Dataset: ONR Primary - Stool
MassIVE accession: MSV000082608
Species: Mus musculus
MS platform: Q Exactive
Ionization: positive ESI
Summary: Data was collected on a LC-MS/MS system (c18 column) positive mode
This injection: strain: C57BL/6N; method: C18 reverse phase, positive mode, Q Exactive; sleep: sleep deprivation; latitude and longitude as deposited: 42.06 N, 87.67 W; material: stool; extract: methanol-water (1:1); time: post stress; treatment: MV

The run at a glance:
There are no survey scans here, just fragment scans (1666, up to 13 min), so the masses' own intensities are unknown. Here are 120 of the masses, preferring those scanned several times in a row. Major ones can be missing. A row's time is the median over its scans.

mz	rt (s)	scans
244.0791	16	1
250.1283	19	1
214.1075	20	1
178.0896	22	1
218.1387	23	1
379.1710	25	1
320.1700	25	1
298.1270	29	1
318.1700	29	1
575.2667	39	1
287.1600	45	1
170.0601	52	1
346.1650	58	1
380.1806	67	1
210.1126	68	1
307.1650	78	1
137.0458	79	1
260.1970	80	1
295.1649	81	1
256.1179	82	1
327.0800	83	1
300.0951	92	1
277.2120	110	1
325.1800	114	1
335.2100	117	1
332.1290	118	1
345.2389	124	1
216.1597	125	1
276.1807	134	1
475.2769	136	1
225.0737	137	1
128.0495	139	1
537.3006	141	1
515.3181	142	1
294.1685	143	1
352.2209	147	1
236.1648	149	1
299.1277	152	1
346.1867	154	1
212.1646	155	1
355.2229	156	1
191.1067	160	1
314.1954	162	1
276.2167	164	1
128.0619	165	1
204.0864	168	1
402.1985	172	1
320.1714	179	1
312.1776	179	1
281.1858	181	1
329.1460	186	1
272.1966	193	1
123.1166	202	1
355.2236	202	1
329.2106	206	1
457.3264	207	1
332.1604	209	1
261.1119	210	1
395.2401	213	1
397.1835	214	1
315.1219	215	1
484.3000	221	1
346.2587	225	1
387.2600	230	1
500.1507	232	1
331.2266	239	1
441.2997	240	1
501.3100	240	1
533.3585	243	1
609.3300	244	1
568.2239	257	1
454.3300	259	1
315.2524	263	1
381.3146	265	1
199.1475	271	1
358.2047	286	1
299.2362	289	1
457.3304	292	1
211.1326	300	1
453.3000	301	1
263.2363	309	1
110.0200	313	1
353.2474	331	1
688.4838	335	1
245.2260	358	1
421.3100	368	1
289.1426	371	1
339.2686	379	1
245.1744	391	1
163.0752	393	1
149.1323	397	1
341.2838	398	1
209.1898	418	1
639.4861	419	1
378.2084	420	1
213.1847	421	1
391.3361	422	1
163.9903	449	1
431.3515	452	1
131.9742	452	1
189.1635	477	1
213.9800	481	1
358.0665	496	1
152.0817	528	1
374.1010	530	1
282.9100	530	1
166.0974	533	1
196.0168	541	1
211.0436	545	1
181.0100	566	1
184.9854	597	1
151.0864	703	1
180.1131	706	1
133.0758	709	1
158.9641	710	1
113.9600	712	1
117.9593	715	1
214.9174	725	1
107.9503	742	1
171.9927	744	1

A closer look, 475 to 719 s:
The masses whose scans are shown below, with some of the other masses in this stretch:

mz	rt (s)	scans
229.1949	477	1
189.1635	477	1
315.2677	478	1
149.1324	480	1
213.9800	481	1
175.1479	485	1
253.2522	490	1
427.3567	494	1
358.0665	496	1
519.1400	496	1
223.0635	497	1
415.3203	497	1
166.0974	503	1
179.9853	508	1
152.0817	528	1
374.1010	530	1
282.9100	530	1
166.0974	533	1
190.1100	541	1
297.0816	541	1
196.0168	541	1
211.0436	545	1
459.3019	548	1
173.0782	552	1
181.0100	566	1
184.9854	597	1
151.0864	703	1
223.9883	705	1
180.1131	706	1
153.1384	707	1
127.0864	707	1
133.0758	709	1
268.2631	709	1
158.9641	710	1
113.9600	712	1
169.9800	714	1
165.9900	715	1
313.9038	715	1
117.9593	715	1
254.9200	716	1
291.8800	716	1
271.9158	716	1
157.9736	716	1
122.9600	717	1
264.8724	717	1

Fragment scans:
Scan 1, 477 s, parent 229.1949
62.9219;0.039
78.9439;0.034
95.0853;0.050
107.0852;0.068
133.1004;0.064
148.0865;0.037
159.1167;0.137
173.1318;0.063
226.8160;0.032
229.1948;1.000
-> Composition C17H25+; not identified further.
Assigned peaks: m/z 95.0853 C7H11+ (loss of C10H14); m/z 107.0852 C8H11+ (loss of C9H14); m/z 133.1004 C10H13+ (loss of C7H12); m/z 159.1167 C12H15+ (loss of C5H10); m/z 173.1318 C13H17+ (loss of C4H8); m/z 229.1948 precursor

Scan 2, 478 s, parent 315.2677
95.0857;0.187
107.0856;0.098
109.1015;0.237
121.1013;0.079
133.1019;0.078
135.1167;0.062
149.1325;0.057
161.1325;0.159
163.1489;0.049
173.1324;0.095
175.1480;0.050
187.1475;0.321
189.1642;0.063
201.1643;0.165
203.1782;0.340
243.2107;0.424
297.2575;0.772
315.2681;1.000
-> Composition C22H35O+; not identified further. Class: Steroids and steroid derivatives.
Assigned peaks: m/z 95.0857 C7H11+; m/z 107.0856 C8H11+; m/z 109.1015 C8H13+; m/z 121.1013 C9H13+ (loss of C13H22O); m/z 133.1019 C10H13+ (loss of C12H22O); m/z 135.1167 C10H15+ (loss of C12H20O); m/z 149.1325 C11H17+ (loss of C11H18O); m/z 161.1325 C12H17+ (loss of C10H18O); m/z 163.1489 C12H19+ (loss of C10H16O); m/z 173.1324 C13H17+ (loss of C9H18O); m/z 175.1480 C13H19+ (loss of C9H16O); m/z 187.1475 C14H19+ (loss of C8H16O); m/z 189.1642 C14H21+ (loss of C8H14O); m/z 201.1643 C15H21+ (loss of C7H14O); m/z 243.2107 C18H27+ (loss of C4H8O); m/z 297.2575 C22H33+ (loss of H2O); m/z 315.2681 precursor

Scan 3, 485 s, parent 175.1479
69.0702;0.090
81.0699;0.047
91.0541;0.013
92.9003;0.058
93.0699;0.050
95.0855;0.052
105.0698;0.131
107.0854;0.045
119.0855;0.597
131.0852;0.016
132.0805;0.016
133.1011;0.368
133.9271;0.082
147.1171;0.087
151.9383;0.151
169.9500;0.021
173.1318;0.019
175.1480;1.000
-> Composition C13H19+; not identified further.
Assigned peaks: m/z 69.0702 C5H9+ (loss of C8H10); m/z 81.0699 C6H9+ (loss of C7H10); m/z 93.0699 C7H9+ (loss of C6H10); m/z 95.0855 C7H11+ (loss of C6H8); m/z 105.0698 C8H9+ (loss of C5H10); m/z 107.0854 C8H11+ (loss of C5H8); m/z 119.0855 C9H11+ (loss of C4H8); m/z 133.1011 C10H13+ (loss of C3H6); m/z 147.1171 C11H15+ (loss of C2H4); m/z 175.1480 precursor
Chance of each structure for C13H20O [M+H-H2O]+: 2,5,5-trimethyl-1,3,6,7-tetrahydronaphthalen-2-ol, CC1(O)CC=C2C(=CCCC2(C)C)C1 12%; CC1=CC2=CC(O)CC(C)(C)C2CC1 (in silico) 3%; other 85%

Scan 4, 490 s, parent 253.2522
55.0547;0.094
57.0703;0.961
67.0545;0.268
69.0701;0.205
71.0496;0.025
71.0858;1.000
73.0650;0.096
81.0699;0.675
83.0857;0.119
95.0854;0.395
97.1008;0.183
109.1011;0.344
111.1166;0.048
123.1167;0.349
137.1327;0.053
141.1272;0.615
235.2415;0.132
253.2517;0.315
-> Composition C17H33O+; not identified further. Class: Fatty Acyls.
Assigned peaks: m/z 55.0547 C4H7+ (loss of C13H26O); m/z 57.0703 C4H9+ (loss of C13H24O); m/z 67.0545 C5H7+ (loss of C12H26O); m/z 69.0701 C5H9+ (loss of C12H24O); m/z 71.0858 C5H11+ (loss of C12H22O); m/z 73.0650 C4H9O+ (loss of C13H24); m/z 81.0699 C6H9+ (loss of C11H24O); m/z 83.0857 C6H11+ (loss of C11H22O); m/z 95.0854 C7H11+ (loss of C10H22O); m/z 97.1008 C7H13+ (loss of C10H20O); m/z 109.1011 C8H13+ (loss of C9H20O); m/z 111.1166 C8H15+ (loss of C9H18O); m/z 123.1167 C9H15+ (loss of C8H18O); m/z 137.1327 C10H17+ (loss of C7H16O); m/z 141.1272 C9H17O+ (loss of C8H16); m/z 235.2415 C17H31+ (loss of H2O); m/z 253.2517 precursor

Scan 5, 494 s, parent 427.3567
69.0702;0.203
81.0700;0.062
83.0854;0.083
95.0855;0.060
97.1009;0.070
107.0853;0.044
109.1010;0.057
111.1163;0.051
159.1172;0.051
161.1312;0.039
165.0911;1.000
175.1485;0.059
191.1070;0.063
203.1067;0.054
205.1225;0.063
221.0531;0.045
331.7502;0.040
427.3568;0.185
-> Composition C29H47O2+; not identified further.
Assigned peaks: m/z 69.0702 C5H9+; m/z 81.0700 C6H9+; m/z 83.0854 C6H11+; m/z 95.0855 C7H11+; m/z 97.1009 C7H13+; m/z 107.0853 C8H11+; m/z 109.1010 C8H13+; m/z 111.1163 C8H15+; m/z 159.1172 C12H15+; m/z 165.0911 C10H13O2+; m/z 175.1485 C13H19+; m/z 191.1070 C12H15O2+; m/z 203.1067 C13H15O2+; m/z 205.1225 C13H17O2+; m/z 427.3568 precursor

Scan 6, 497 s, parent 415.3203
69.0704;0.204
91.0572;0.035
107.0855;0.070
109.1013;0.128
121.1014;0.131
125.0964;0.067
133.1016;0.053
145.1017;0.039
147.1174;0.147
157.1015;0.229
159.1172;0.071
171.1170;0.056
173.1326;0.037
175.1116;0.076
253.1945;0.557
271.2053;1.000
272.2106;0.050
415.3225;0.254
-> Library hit: diosgenin; C27H42O3; [M+H]+; CC1CCC2(OC1)OC1CC3C4CC=C5CC(O)CCC5(C)C4CCC3(C)C1C2C.
Assigned peaks: m/z 69.0704 C5H9+; m/z 107.0855 C8H11+; m/z 109.1013 C8H13+; m/z 121.1014 C9H13+; m/z 133.1016 C10H13+; m/z 145.1017 C11H13+; m/z 147.1174 C11H15+; m/z 157.1015 C12H13+; m/z 159.1172 C12H15+; m/z 171.1170 C13H15+; m/z 175.1116 C12H15O+; m/z 253.1945 C19H25+ (loss of C8H18O3); m/z 271.2053 C19H27O+ (loss of C8H16O2); m/z 415.3225 precursor

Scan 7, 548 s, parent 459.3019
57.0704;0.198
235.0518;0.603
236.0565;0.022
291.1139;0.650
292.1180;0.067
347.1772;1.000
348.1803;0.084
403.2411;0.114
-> Likely formula C28H43O3P ([M+H]+, ion C28H44O3P+).
Assigned peaks: m/z 57.0704 C4H9+; m/z 235.0518 C12H12O3P+; m/z 291.1139 C16H20O3P+ (loss of C12H24); m/z 347.1772 C20H28O3P+ (loss of C8H16); m/z 403.2411 C24H36O3P+ (loss of C4H8)
Chance of each structure for C28H43O3P [M+H]+: bis(2,4-ditert-butylphenyl) hydrogen phosphite, CC(C)(C)c1ccc(OP(O)Oc2ccc(C(C)(C)C)cc2C(C)(C)C)c(C(C)(C)C)c1 49%; bis(3,5-ditert-butylphenyl) hydrogen phosphite, CC(C)(C)c1cc(OP(O)Oc2cc(C(C)(C)C)cc(C(C)(C)C)c2)cc(C(C)(C)C)c1 3%; bis(3,4-ditert-butylphenyl) hydrogen phosphite, CC(C)(C)c1ccc(OP(O)Oc2ccc(C(C)(C)C)c(C(C)(C)C)c2)cc1C(C)(C)C 3%; other 45%

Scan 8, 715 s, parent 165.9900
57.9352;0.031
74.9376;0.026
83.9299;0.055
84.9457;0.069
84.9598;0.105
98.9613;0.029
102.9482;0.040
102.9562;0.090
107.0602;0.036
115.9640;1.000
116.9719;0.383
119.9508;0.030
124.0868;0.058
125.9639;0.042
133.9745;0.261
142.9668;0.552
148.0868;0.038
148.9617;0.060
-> Likely inorganic or metal-containing ion.

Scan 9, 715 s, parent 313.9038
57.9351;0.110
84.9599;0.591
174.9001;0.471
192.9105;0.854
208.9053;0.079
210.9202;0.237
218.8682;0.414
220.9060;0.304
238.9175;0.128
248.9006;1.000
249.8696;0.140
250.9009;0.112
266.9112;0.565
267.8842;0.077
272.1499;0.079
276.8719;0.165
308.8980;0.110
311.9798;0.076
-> Likely inorganic or metal-containing ion.

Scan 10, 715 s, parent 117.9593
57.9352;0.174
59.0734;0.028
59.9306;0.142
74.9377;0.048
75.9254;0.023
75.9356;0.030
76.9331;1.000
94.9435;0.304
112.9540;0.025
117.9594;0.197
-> Likely inorganic or metal-containing ion.

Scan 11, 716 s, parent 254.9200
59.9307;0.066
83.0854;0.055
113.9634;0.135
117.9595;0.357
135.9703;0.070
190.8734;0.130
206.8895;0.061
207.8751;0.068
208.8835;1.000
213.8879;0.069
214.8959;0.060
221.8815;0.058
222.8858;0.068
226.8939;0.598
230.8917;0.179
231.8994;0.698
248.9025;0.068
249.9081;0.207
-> Likely inorganic or metal-containing ion.

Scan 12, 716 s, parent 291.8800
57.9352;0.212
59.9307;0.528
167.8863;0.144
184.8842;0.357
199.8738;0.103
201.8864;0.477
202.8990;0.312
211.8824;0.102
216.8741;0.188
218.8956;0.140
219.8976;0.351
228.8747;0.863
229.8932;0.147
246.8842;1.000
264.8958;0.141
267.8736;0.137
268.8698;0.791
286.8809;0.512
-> Likely inorganic or metal-containing ion.

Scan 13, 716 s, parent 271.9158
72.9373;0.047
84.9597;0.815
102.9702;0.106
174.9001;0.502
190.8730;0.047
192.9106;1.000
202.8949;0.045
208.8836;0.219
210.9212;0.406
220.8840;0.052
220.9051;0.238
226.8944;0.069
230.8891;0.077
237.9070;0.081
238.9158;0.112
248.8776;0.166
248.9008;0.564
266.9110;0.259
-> Likely inorganic or metal-containing ion.

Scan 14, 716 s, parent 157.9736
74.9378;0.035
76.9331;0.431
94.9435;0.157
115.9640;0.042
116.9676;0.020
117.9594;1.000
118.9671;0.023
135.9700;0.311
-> Likely inorganic or metal-containing ion.

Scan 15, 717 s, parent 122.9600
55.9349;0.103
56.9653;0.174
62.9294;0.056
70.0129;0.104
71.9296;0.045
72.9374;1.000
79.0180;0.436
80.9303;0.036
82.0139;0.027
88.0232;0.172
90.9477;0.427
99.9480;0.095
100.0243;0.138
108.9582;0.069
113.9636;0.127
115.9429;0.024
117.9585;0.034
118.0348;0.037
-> Likely inorganic or metal-containing ion.

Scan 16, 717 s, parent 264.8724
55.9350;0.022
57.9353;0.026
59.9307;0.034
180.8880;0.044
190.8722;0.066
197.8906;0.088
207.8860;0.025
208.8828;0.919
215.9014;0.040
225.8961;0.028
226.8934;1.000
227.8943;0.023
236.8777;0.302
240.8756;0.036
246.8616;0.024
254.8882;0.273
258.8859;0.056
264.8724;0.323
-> Likely inorganic or metal-containing ion.

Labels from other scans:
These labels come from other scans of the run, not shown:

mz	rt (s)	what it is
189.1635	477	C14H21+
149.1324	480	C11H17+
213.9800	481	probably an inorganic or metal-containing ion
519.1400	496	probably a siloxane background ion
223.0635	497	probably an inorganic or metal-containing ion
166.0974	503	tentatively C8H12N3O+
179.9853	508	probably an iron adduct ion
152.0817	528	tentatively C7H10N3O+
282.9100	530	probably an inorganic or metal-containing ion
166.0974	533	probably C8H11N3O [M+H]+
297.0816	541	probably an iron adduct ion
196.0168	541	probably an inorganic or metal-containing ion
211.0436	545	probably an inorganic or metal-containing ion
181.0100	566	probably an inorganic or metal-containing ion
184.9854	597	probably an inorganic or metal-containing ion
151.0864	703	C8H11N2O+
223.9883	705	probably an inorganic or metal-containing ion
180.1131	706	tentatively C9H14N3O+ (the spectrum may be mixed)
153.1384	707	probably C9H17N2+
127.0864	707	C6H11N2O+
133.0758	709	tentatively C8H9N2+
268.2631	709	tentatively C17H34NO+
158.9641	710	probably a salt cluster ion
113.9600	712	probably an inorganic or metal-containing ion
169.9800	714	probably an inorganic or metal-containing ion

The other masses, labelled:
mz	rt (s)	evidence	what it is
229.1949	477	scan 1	C17H25+
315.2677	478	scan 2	C22H35O+
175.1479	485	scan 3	C13H19+
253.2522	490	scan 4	C17H33O+
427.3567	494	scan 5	C29H47O2+
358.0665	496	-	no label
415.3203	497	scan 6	putatively diosgenin, C27H42O3 [M+H]+
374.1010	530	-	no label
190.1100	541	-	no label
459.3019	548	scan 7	probably C28H43O3P [M+H]+
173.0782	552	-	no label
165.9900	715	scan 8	probably an inorganic or metal-containing ion
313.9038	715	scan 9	probably an inorganic or metal-containing ion
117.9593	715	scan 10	probably an inorganic or metal-containing ion
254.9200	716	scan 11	probably an inorganic or metal-containing ion
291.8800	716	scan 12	probably an inorganic or metal-containing ion
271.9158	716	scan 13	probably an inorganic or metal-containing ion
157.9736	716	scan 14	probably an inorganic or metal-containing ion
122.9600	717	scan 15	probably an inorganic or metal-containing ion
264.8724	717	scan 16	probably an inorganic or metal-containing ion